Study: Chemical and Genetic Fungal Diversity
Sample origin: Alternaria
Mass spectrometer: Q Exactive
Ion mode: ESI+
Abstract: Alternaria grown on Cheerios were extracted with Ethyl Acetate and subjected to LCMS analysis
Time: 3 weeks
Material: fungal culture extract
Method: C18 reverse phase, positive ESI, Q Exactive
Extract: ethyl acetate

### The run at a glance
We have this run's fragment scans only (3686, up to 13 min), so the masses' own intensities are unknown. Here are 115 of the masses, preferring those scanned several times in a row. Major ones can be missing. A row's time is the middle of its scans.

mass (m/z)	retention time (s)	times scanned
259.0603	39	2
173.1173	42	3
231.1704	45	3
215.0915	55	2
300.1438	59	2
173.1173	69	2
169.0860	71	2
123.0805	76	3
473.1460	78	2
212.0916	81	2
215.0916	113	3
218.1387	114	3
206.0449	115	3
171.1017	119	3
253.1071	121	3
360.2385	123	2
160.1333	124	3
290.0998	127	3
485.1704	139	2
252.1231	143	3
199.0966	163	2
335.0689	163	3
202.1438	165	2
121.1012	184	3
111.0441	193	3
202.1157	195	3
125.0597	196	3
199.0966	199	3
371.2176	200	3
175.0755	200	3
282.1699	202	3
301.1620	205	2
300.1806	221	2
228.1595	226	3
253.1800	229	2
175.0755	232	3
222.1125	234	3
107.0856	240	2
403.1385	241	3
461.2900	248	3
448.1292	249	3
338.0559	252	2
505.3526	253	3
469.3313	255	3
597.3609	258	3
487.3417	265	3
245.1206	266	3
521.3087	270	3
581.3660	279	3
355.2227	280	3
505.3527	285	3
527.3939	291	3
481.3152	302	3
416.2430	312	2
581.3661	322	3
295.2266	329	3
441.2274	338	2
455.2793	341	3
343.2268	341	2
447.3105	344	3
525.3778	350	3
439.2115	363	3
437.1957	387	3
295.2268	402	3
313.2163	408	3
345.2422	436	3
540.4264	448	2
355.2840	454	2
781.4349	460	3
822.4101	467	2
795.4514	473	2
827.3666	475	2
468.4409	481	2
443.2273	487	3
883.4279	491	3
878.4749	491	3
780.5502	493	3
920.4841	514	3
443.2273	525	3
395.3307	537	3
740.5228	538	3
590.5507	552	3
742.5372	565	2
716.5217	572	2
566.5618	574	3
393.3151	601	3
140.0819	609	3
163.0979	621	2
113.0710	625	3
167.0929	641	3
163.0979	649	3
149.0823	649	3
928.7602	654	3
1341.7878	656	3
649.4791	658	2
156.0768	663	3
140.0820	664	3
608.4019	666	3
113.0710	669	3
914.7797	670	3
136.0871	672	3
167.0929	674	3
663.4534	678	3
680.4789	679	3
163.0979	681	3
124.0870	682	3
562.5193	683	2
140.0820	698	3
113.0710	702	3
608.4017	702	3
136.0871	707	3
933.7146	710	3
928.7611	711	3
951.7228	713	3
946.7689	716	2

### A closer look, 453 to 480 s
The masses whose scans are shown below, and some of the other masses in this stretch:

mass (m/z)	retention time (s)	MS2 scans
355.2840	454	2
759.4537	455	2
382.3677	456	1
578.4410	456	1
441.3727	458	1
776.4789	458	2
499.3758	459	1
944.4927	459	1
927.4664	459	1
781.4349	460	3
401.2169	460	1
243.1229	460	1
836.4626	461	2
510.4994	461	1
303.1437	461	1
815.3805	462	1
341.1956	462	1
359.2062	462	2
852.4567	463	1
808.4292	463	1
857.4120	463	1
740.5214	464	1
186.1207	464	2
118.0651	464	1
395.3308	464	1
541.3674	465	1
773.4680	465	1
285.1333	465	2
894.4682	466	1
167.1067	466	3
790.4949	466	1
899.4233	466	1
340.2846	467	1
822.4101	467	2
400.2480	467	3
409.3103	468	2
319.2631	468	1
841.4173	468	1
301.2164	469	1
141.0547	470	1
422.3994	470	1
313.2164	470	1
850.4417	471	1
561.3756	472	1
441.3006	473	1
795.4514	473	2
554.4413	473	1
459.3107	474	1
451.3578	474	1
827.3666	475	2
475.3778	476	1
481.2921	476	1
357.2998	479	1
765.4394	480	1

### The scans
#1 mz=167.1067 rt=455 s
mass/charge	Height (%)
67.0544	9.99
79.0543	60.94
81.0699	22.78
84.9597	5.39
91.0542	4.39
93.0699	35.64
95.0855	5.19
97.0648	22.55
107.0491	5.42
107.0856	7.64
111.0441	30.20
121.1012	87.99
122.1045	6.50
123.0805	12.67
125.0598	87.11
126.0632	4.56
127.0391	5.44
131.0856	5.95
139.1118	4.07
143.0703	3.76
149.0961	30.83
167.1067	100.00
The ion is C10H15O2+.
Fragment ions: 67.0544 C5H7+ (loss of C5H8O2); 79.0543 C6H7+ (loss of C4H8O2); 81.0699 C6H9+ (loss of C4H6O2); 91.0542 C7H7+ (loss of C3H8O2); 93.0699 C7H9+ (loss of C3H6O2); 95.0855 C7H11+ (loss of C3H4O2); 97.0648 C6H9O+ (loss of C4H6O); 107.0491 C7H7O+ (loss of C3H8O); 107.0856 C8H11+ (loss of C2H4O2); 111.0441 C6H7O2+ (loss of C4H8); 123.0805 C8H11O+ (loss of C2H4O); 125.0598 C7H9O2+ (loss of C3H6); 131.0856 C10H11+ (loss of 2 H2O); 139.1118 C9H15O+ (loss of CO); 149.0961 C10H13O+ (loss of H2O); 167.1067 C10H15O2+ precursor

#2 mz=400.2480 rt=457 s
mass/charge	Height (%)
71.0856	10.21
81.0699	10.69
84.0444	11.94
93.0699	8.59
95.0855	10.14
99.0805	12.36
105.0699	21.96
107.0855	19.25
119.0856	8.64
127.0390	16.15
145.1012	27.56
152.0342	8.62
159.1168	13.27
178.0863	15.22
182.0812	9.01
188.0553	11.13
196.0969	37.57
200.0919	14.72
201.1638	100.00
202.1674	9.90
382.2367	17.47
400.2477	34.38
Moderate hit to Altersetin, CC=CC=CC1C=CC2CC(C)CCC2C1(C)C(O)=C1C(=O)C(C(C)O)N=C1O; C24H33NO4 as [M+H]+. The formula is firmer than the structure. The spectrum does not separate it from CC=CC=CC1C=CC2CC(C)CCC2C1(C)C(=O)c1c(O)[nH]c(C(C)O)c1O.
Fragment ions: 81.0699 C6H9+; 84.0444 C4H6NO+; 93.0699 C7H9+; 95.0855 C7H11+; 105.0699 C8H9+; 107.0855 C8H11+; 119.0856 C9H11+; 145.1012 C11H13+; 152.0342 C7H6NO3+; 159.1168 C12H15+; 178.0863 C10H12NO2+; 182.0812 C9H12NO3+; 196.0969 C10H14NO3+; 201.1638 C15H21+ (loss of C9H13NO4); 382.2367 C24H32NO3+ (loss of H2O); 400.2477 C24H34NO4+ precursor

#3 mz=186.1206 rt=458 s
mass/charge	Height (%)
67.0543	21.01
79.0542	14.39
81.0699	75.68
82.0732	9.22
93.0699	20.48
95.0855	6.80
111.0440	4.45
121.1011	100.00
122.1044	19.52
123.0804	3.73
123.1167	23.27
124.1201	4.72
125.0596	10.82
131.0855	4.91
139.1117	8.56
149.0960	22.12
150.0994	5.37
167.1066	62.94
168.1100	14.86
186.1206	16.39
Ion C10H17O3+, likely [M+H]+ of C10H16O3; structure open. The selected precursor is its M+1 isotope peak.

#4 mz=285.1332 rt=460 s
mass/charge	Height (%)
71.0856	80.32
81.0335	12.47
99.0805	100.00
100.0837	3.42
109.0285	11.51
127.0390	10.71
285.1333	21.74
Tentative composition C14H21O6+.
Fragment ions: 71.0856 C5H11+; 81.0335 C5H5O+; 99.0805 C6H11O+ (loss of C8H10O5); 109.0285 C6H5O2+ (loss of C8H16O4); 127.0390 C6H7O3+ (loss of C8H14O3); 285.1333 C14H21O6+ precursor

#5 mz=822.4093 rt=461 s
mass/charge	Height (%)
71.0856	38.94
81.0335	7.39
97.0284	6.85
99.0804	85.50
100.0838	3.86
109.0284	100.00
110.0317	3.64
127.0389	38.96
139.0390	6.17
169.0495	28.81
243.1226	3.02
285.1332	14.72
Ion C38H64NO18+, likely [M+NH4]+ of C38H60O18; structure open.
Fragment ions: 71.0856 C5H11+; 81.0335 C5H5O+; 97.0284 C5H5O2+; 99.0804 C6H11O+; 109.0284 C6H5O2+; 127.0389 C6H7O3+; 139.0390 C7H7O3+; 169.0495 C8H9O4+; 285.1332 C14H21O6+

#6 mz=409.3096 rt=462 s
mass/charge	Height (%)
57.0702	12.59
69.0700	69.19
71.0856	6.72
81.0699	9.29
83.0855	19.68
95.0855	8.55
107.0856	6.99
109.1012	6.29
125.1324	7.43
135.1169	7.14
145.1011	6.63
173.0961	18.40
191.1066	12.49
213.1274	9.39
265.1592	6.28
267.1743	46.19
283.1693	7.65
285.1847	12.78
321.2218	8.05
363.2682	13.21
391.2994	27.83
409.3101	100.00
The ion is C28H41O2+.
Fragment ions: 57.0702 C4H9+; 69.0700 C5H9+; 71.0856 C5H11+; 81.0699 C6H9+; 83.0855 C6H11+; 95.0855 C7H11+; 107.0856 C8H11+; 109.1012 C8H13+; 125.1324 C9H17+; 135.1169 C10H15+; 145.1011 C11H13+; 173.0961 C12H13O+; 191.1066 C12H15O2+; 213.1274 C15H17O+ (loss of C13H24O); 265.1592 C19H21O+ (loss of C9H20O); 267.1743 C19H23O+ (loss of C9H18O); 283.1693 C19H23O2+ (loss of C9H18); 285.1847 C19H25O2+ (loss of C9H16); 321.2218 C23H29O+ (loss of C5H12O); 363.2682 C26H35O+ (loss of C2H6O); 391.2994 C28H39O+ (loss of H2O); 409.3101 C28H41O2+ precursor

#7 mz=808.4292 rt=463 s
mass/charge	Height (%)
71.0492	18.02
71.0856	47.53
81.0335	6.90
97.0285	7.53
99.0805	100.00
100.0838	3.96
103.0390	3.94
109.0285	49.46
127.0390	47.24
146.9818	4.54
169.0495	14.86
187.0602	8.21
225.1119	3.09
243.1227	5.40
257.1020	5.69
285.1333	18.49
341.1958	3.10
Ion C38H66NO17+, likely [M+NH4]+ of C38H62O17; structure open.
Fragment ions: 71.0492 C4H7O+; 71.0856 C5H11+; 81.0335 C5H5O+; 97.0285 C5H5O2+; 99.0805 C6H11O+; 109.0285 C6H5O2+; 127.0390 C6H7O3+; 169.0495 C8H9O4+; 187.0602 C8H11O5+; 243.1227 C12H19O5+; 257.1020 C12H17O6+; 285.1333 C14H21O6+

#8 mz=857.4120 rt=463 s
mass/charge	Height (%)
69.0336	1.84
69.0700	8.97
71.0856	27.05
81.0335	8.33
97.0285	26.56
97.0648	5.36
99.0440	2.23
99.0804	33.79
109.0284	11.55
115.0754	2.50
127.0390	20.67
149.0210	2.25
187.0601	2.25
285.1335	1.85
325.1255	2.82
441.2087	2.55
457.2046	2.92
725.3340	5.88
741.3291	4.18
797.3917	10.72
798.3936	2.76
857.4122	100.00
Mass differences fit C2H4O2 to 797.3917. Small ions: 127.0390 C6H7O3+, 115.0754 C6H11O2+, 109.0284 C6H5O2+, 99.0804 C6H11O+, 99.0440 C5H7O2+, 97.0648 C6H9O+, 97.0285 C5H5O2+, 81.0335 C5H5O+, 71.0856 C5H11+, 69.0700 C5H9+, 69.0336 C4H5O+.

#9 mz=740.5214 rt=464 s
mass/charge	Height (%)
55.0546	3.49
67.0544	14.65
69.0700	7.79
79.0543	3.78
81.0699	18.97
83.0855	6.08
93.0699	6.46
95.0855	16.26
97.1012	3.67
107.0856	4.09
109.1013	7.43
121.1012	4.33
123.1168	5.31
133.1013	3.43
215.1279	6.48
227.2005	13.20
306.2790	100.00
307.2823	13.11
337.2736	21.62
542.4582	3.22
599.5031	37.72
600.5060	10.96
Level 3: PE 36:4 | C41H74NO8P | [M+H]+.
Fragment ions: 67.0544 C5H7+; 69.0700 C5H9+; 81.0699 C6H9+; 83.0855 C6H11+; 93.0699 C7H9+; 95.0855 C7H11+; 107.0856 C8H11+; 109.1013 C8H13+; 123.1168 C9H15+; 215.1279 C11H19O4+; 227.2005 C14H27O2+; 306.2790 C20H36NO+; 337.2736 C21H37O3+; 599.5031 C39H67O4+ (loss of C2H8NO4P)

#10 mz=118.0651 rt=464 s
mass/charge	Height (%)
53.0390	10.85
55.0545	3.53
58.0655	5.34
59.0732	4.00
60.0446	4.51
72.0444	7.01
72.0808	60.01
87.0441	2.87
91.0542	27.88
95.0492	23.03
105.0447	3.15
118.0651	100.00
Tentative composition C8H8N+.

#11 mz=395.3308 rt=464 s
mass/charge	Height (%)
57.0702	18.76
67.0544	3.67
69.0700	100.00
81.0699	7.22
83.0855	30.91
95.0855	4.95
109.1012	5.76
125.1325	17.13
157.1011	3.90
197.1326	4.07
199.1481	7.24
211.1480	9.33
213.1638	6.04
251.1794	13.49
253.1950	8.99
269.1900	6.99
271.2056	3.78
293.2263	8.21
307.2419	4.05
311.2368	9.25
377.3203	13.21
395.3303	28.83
The ion is C28H43O+. Class: Steroids and steroid derivatives.
Fragment ions: 57.0702 C4H9+; 69.0700 C5H9+; 81.0699 C6H9+; 83.0855 C6H11+; 95.0855 C7H11+; 109.1012 C8H13+; 125.1325 C9H17+; 197.1326 C15H17+ (loss of C13H26O); 199.1481 C15H19+ (loss of C13H24O); 211.1480 C16H19+ (loss of C12H24O); 213.1638 C16H21+ (loss of C12H22O); 251.1794 C19H23+ (loss of C9H20O); 253.1950 C19H25+ (loss of C9H18O); 269.1900 C19H25O+ (loss of C9H18); 293.2263 C22H29+ (loss of C6H14O); 307.2419 C23H31+ (loss of C5H12O); 311.2368 C22H31O+ (loss of C6H12); 377.3203 C28H41+ (loss of H2O); 395.3303 C28H43O+ precursor

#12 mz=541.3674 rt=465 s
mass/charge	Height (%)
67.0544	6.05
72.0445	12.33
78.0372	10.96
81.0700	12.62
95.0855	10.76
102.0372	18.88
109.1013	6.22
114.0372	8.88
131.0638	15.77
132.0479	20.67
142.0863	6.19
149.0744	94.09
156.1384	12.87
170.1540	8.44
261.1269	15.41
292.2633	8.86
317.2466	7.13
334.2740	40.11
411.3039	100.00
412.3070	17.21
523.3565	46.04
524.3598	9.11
Ion C29H53N2O5S+, likely [M+H]+ of C29H52N2O5S; structure open.
Fragment ions: 67.0544 C5H7+; 72.0445 C3H6NO+; 78.0372 C2H8NS+; 81.0700 C6H9+; 95.0855 C7H11+; 102.0372 C4H8NS+; 109.1013 C8H13+; 114.0372 C5H8NS+; 131.0638 C5H11N2S+; 132.0479 C5H10NOS+; 142.0863 C7H12NO2+; 149.0744 C5H13N2OS+; 156.1384 C9H18NO+; 170.1540 C10H20NO+; 292.2633 C19H34NO+; 334.2740 C21H36NO2+; 411.3039 C23H43N2O2S+ (loss of C6H10O3); 523.3565 C29H51N2O4S+ (loss of H2O)
Chance of each structure for C29H52N2O5S [M+H]+: CCCCCC=CCC=CCCCCCCCC(=O)SCCNC(=O)CCNC(=O)C(O)C(C)(C)CO (in silico) 0.21; something else 0.79

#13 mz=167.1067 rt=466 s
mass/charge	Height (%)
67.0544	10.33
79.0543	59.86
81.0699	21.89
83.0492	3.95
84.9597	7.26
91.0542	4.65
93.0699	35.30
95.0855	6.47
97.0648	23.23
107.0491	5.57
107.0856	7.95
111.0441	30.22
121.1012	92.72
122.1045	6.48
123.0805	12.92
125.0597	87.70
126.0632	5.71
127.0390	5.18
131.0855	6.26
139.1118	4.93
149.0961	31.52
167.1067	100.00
The ion is C10H15O2+.
Fragment ions: 67.0544 C5H7+ (loss of C5H8O2); 79.0543 C6H7+ (loss of C4H8O2); 81.0699 C6H9+ (loss of C4H6O2); 83.0492 C5H7O+ (loss of C5H8O); 91.0542 C7H7+ (loss of C3H8O2); 93.0699 C7H9+ (loss of C3H6O2); 95.0855 C7H11+ (loss of C3H4O2); 97.0648 C6H9O+ (loss of C4H6O); 107.0491 C7H7O+ (loss of C3H8O); 107.0856 C8H11+ (loss of C2H4O2); 111.0441 C6H7O2+ (loss of C4H8); 123.0805 C8H11O+ (loss of C2H4O); 125.0597 C7H9O2+ (loss of C3H6); 131.0855 C10H11+ (loss of 2 H2O); 139.1118 C9H15O+ (loss of CO); 149.0961 C10H13O+ (loss of H2O); 167.1067 C10H15O2+ precursor

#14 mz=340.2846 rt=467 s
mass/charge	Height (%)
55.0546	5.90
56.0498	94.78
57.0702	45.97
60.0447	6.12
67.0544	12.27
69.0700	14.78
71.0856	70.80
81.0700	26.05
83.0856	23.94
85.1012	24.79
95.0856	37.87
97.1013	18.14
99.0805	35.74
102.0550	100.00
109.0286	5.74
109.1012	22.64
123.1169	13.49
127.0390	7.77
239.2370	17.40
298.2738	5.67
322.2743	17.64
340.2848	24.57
Ion C20H38NO3+, likely [M+H]+ of C20H37NO3; structure open.
Fragment ions: 55.0546 C4H7+; 56.0498 C3H6N+; 57.0702 C4H9+; 60.0447 C2H6NO+; 67.0544 C5H7+; 69.0700 C5H9+; 71.0856 C5H11+; 81.0700 C6H9+; 83.0856 C6H11+; 85.1012 C6H13+; 95.0856 C7H11+; 97.1013 C7H13+; 99.0805 C6H11O+; 102.0550 C4H8NO2+; 109.0286 C6H5O2+; 109.1012 C8H13+; 123.1169 C9H15+; 127.0390 C6H7O3+; 239.2370 C16H31O+ (loss of C4H7NO2); 298.2738 C18H36NO2+ (loss of C2H2O); 322.2743 C20H36NO2+ (loss of H2O); 340.2848 C20H38NO3+ precursor
Chance of each structure for C20H37NO3 [M+H]+: 1-(hexadecanoylamino)cyclopropane-1-carboxylic acid, CCCCCCCCCCCCCCCC(=O)NC1(C(=O)O)CC1 0.15; something else 0.85

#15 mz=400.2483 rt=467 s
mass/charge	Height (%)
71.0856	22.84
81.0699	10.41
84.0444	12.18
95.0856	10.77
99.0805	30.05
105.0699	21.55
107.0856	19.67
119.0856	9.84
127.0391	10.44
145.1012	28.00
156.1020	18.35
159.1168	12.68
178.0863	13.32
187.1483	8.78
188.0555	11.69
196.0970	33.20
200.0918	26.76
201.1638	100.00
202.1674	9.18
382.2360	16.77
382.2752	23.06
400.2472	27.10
C24H33NO4, [M+H]+: Altersetin or an isomer (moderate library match). CC=CC=CC1C=CC2CC(C)CCC2C1(C)C(O)=C1C(=O)C(C(C)O)N=C1O The spectrum does not separate it from CC=CC=CC1C=CC2CC(C)CCC2C1(C)C(=O)c1c(O)[nH]c(C(C)O)c1O.
Fragment ions: 81.0699 C6H9+; 84.0444 C4H6NO+; 95.0856 C7H11+; 105.0699 C8H9+; 107.0856 C8H11+; 119.0856 C9H11+; 145.1012 C11H13+; 159.1168 C12H15+; 178.0863 C10H12NO2+; 196.0970 C10H14NO3+; 201.1638 C15H21+ (loss of C9H13NO4); 400.2472 C24H34NO4+ precursor

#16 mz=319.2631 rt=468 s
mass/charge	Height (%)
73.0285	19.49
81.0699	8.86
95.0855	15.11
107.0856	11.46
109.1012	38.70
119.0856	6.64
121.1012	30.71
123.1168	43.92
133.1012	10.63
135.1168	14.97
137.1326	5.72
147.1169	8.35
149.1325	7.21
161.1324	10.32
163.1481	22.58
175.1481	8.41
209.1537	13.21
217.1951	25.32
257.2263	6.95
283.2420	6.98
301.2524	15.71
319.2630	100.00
The ion is C21H35O2+.
Fragment ions: 73.0285 C3H5O2+; 81.0699 C6H9+; 95.0855 C7H11+; 107.0856 C8H11+; 109.1012 C8H13+; 119.0856 C9H11+; 123.1168 C9H15+ (loss of C12H20O2); 133.1012 C10H13+ (loss of C11H22O2); 135.1168 C10H15+ (loss of C11H20O2); 137.1326 C10H17+ (loss of C11H18O2); 147.1169 C11H15+ (loss of C10H20O2); 149.1325 C11H17+ (loss of C10H18O2); 161.1324 C12H17+ (loss of C9H18O2); 163.1481 C12H19+ (loss of C9H16O2); 175.1481 C13H19+ (loss of C8H16O2); 209.1537 C13H21O2+ (loss of C8H14); 217.1951 C16H25+ (loss of C5H10O2); 257.2263 C19H29+ (loss of C2H6O2); 283.2420 C21H31+ (loss of 2 H2O); 301.2524 C21H33O+ (loss of H2O); 319.2630 C21H35O2+ precursor

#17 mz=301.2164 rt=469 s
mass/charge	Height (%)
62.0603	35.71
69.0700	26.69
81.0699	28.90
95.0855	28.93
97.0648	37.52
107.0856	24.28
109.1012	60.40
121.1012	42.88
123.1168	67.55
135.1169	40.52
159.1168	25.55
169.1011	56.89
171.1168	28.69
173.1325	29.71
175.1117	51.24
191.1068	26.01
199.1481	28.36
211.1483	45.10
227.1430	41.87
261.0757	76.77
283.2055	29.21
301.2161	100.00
The ion is C20H29O2+.
Fragment ions: 69.0700 C5H9+; 81.0699 C6H9+; 95.0855 C7H11+; 97.0648 C6H9O+; 107.0856 C8H11+ (loss of C12H18O2); 109.1012 C8H13+ (loss of C12H16O2); 123.1168 C9H15+ (loss of C11H14O2); 135.1169 C10H15+ (loss of C10H14O2); 159.1168 C12H15+ (loss of C8H14O2); 169.1011 C13H13+ (loss of C7H16O2); 171.1168 C13H15+ (loss of C7H14O2); 173.1325 C13H17+ (loss of C7H12O2); 175.1117 C12H15O+ (loss of C8H14O); 191.1068 C12H15O2+ (loss of C8H14); 199.1481 C15H19+ (loss of C5H10O2); 211.1483 C16H19+ (loss of C4H10O2); 227.1430 C16H19O+ (loss of C4H10O); 283.2055 C20H27O+ (loss of H2O); 301.2161 C20H29O2+ precursor
Chance of each structure for C20H28O2 [M+H]+: CC1(C)CCCC2(C)C3CC(C4=CCOC4=O)CC3=CCC12 0.13; Villosin, C=C1CCC2C(C)(C)CCCC2(C)C1C=CC1=CCOC1=O 0.11; something else 0.76

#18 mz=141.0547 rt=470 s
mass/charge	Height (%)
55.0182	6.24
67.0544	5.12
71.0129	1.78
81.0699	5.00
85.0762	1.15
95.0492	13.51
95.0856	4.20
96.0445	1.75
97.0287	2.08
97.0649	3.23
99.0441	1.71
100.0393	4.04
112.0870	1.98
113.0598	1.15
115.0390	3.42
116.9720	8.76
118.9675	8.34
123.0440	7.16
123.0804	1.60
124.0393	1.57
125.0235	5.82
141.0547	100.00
The ion is C7H9O3+.
Fragment ions: 55.0182 C3H3O+ (loss of C4H6O2); 67.0544 C5H7+ (loss of C2H2O3); 71.0129 C3H3O2+ (loss of C4H6O); 95.0492 C6H7O+ (loss of CH2O2); 97.0287 C5H5O2+ (loss of C2H4O); 97.0649 C6H9O+ (loss of CO2); 99.0441 C5H7O2+ (loss of C2H2O); 113.0598 C6H9O2+ (loss of CO); 115.0390 C5H7O3+ (loss of C2H2); 123.0440 C7H7O2+ (loss of H2O); 125.0235 C6H5O3+ (loss of CH4); 141.0547 C7H9O3+ precursor

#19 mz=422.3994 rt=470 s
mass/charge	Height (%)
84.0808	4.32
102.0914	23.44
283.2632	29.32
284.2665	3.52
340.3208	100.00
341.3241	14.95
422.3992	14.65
The ion is C27H52NO2+.
Fragment ions: 84.0808 C5H10N+; 102.0914 C5H12NO+; 283.2632 C18H35O2+ (loss of C9H17N); 340.3208 C21H42NO2+ (loss of C6H10); 422.3992 C27H52NO2+ precursor

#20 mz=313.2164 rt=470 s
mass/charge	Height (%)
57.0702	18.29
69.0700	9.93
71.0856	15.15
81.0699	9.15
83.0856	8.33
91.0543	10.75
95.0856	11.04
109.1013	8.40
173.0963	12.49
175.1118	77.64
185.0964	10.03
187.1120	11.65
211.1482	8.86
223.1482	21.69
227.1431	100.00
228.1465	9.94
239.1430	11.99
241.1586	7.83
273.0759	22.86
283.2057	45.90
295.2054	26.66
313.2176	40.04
The ion is C21H29O2+.
Fragment ions: 57.0702 C4H9+; 69.0700 C5H9+; 71.0856 C5H11+; 81.0699 C6H9+; 83.0856 C6H11+; 91.0543 C7H7+; 95.0856 C7H11+; 109.1013 C8H13+; 173.0963 C12H13O+ (loss of C9H16O); 175.1118 C12H15O+ (loss of C9H14O); 185.0964 C13H13O+ (loss of C8H16O); 187.1120 C13H15O+ (loss of C8H14O); 211.1482 C16H19+ (loss of C5H10O2); 223.1482 C17H19+ (loss of C4H10O2); 227.1431 C16H19O+ (loss of C5H10O); 239.1430 C17H19O+ (loss of C4H10O); 241.1586 C17H21O+ (loss of C4H8O); 283.2057 C20H27O+ (loss of CH2O); 295.2054 C21H27O+ (loss of H2O); 313.2176 C21H29O2+ precursor

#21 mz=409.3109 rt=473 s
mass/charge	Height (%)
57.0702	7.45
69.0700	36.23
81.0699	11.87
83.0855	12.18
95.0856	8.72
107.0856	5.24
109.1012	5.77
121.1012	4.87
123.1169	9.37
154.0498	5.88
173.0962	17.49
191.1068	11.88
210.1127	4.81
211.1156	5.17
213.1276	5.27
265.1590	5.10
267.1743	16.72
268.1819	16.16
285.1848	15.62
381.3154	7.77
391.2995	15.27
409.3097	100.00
Tentative composition C28H41O2+.
Fragment ions: 57.0702 C4H9+; 69.0700 C5H9+; 81.0699 C6H9+; 83.0855 C6H11+; 95.0856 C7H11+; 107.0856 C8H11+; 109.1012 C8H13+; 123.1169 C9H15+; 173.0962 C12H13O+; 191.1068 C12H15O2+; 213.1276 C15H17O+ (loss of C13H24O); 265.1590 C19H21O+ (loss of C9H20O); 267.1743 C19H23O+ (loss of C9H18O); 268.1819 C19H24O+•; 285.1848 C19H25O2+ (loss of C9H16); 381.3154 C27H41O+ (loss of CO); 391.2995 C28H39O+ (loss of H2O); 409.3097 C28H41O2+ precursor

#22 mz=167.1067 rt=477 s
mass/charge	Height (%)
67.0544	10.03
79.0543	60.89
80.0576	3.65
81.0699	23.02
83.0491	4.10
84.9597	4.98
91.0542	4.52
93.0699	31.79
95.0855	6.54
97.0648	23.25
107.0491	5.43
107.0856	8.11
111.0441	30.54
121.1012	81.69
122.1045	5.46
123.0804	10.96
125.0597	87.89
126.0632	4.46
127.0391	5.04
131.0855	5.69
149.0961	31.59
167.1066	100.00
The ion is C10H15O2+.
Fragment ions: 67.0544 C5H7+ (loss of C5H8O2); 79.0543 C6H7+ (loss of C4H8O2); 81.0699 C6H9+ (loss of C4H6O2); 83.0491 C5H7O+ (loss of C5H8O); 91.0542 C7H7+ (loss of C3H8O2); 93.0699 C7H9+ (loss of C3H6O2); 95.0855 C7H11+ (loss of C3H4O2); 97.0648 C6H9O+ (loss of C4H6O); 107.0491 C7H7O+ (loss of C3H8O); 107.0856 C8H11+ (loss of C2H4O2); 111.0441 C6H7O2+ (loss of C4H8); 123.0804 C8H11O+ (loss of C2H4O); 125.0597 C7H9O2+ (loss of C3H6); 131.0855 C10H11+ (loss of 2 H2O); 149.0961 C10H13O+ (loss of H2O); 167.1066 C10H15O2+ precursor

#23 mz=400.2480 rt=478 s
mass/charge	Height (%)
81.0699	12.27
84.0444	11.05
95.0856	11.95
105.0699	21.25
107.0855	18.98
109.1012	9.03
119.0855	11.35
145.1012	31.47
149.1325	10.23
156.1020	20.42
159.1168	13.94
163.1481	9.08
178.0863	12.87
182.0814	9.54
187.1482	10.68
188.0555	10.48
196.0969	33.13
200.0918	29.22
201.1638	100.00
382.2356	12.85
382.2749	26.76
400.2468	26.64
Tentative: Altersetin (C24H33NO4, [M+H]+), C1(C)(C(O)=C2C(=O)C(C(C)O)N=C2O)C(C=CC=CC)C=CC2CC(C)CCC21, or a close isomer. Alternative with the same formula: CC=CC=CC1C=CC2CC(C)CCC2C1(C)C(=O)c1c(O)[nH]c(C(C)O)c1O.
Fragment ions: 81.0699 C6H9+; 84.0444 C4H6NO+; 95.0856 C7H11+; 105.0699 C8H9+; 107.0855 C8H11+; 109.1012 C8H13+; 119.0855 C9H11+; 145.1012 C11H13+; 159.1168 C12H15+; 163.1481 C12H19+; 178.0863 C10H12NO2+; 182.0814 C9H12NO3+; 196.0969 C10H14NO3+; 201.1638 C15H21+ (loss of C9H13NO4); 400.2468 C24H34NO4+ precursor

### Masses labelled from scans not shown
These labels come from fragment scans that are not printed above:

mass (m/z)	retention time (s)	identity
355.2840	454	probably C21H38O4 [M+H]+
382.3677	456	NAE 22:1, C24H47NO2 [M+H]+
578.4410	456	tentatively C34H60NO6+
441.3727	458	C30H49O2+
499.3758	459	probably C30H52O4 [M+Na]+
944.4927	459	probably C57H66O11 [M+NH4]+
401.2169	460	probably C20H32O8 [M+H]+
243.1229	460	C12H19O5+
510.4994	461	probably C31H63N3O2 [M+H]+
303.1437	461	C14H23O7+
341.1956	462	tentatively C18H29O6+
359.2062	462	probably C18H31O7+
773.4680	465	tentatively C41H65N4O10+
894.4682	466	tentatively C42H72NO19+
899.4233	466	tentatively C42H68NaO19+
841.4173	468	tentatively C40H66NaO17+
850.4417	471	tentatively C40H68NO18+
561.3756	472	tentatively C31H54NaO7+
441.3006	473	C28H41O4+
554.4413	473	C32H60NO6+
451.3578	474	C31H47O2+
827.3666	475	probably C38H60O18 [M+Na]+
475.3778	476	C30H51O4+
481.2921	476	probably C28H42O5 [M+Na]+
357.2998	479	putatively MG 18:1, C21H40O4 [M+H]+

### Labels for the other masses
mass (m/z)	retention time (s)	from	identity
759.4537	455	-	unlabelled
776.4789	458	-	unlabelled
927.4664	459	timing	probably [M+H]+ of the molecule that gives 944.4927 (C57H66O11)
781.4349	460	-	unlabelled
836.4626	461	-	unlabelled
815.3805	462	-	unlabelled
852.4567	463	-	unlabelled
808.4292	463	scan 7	probably C38H62O17 [M+NH4]+
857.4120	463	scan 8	unlabelled
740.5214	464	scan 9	PE 36:4, C41H74NO8P [M+H]+
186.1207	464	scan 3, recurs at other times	perhaps an isotope peak of C10H17O3+ (perhaps background, or a peak's tail)
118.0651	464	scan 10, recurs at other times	tentatively C8H8N+ (perhaps background, or a peak's tail)
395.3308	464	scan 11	C28H43O+
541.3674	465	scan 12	probably C29H52N2O5S [M+H]+
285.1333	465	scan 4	tentatively C14H21O6+
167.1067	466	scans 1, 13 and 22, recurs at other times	C10H15O2+ (perhaps background, or a peak's tail)
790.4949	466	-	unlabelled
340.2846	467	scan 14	probably C20H37NO3 [M+H]+
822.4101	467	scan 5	probably C38H60O18 [M+NH4]+
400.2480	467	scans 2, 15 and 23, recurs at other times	tentatively Altersetin or an isomer, C24H33NO4 [M+H]+ (perhaps background, or a peak's tail)
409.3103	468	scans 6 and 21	C28H41O2+
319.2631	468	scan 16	C21H35O2+
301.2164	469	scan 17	C20H29O2+
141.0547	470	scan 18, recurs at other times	C7H9O3+ (perhaps background, or a peak's tail)
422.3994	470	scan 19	C27H52NO2+
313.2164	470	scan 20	C21H29O2+
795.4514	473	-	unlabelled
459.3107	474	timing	probably [M+H]+ of the molecule that gives 481.2921 (C28H42O5)
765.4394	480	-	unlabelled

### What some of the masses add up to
- At 459 s, 2 masses probably come from one molecule, C57H66O11: 944.4927 [M+NH4]+ and 927.4664 [M+H]+.
- At 476 s, 2 masses probably come from one molecule, C28H42O5: 481.2921 [M+Na]+ and 459.3107 [M+H]+.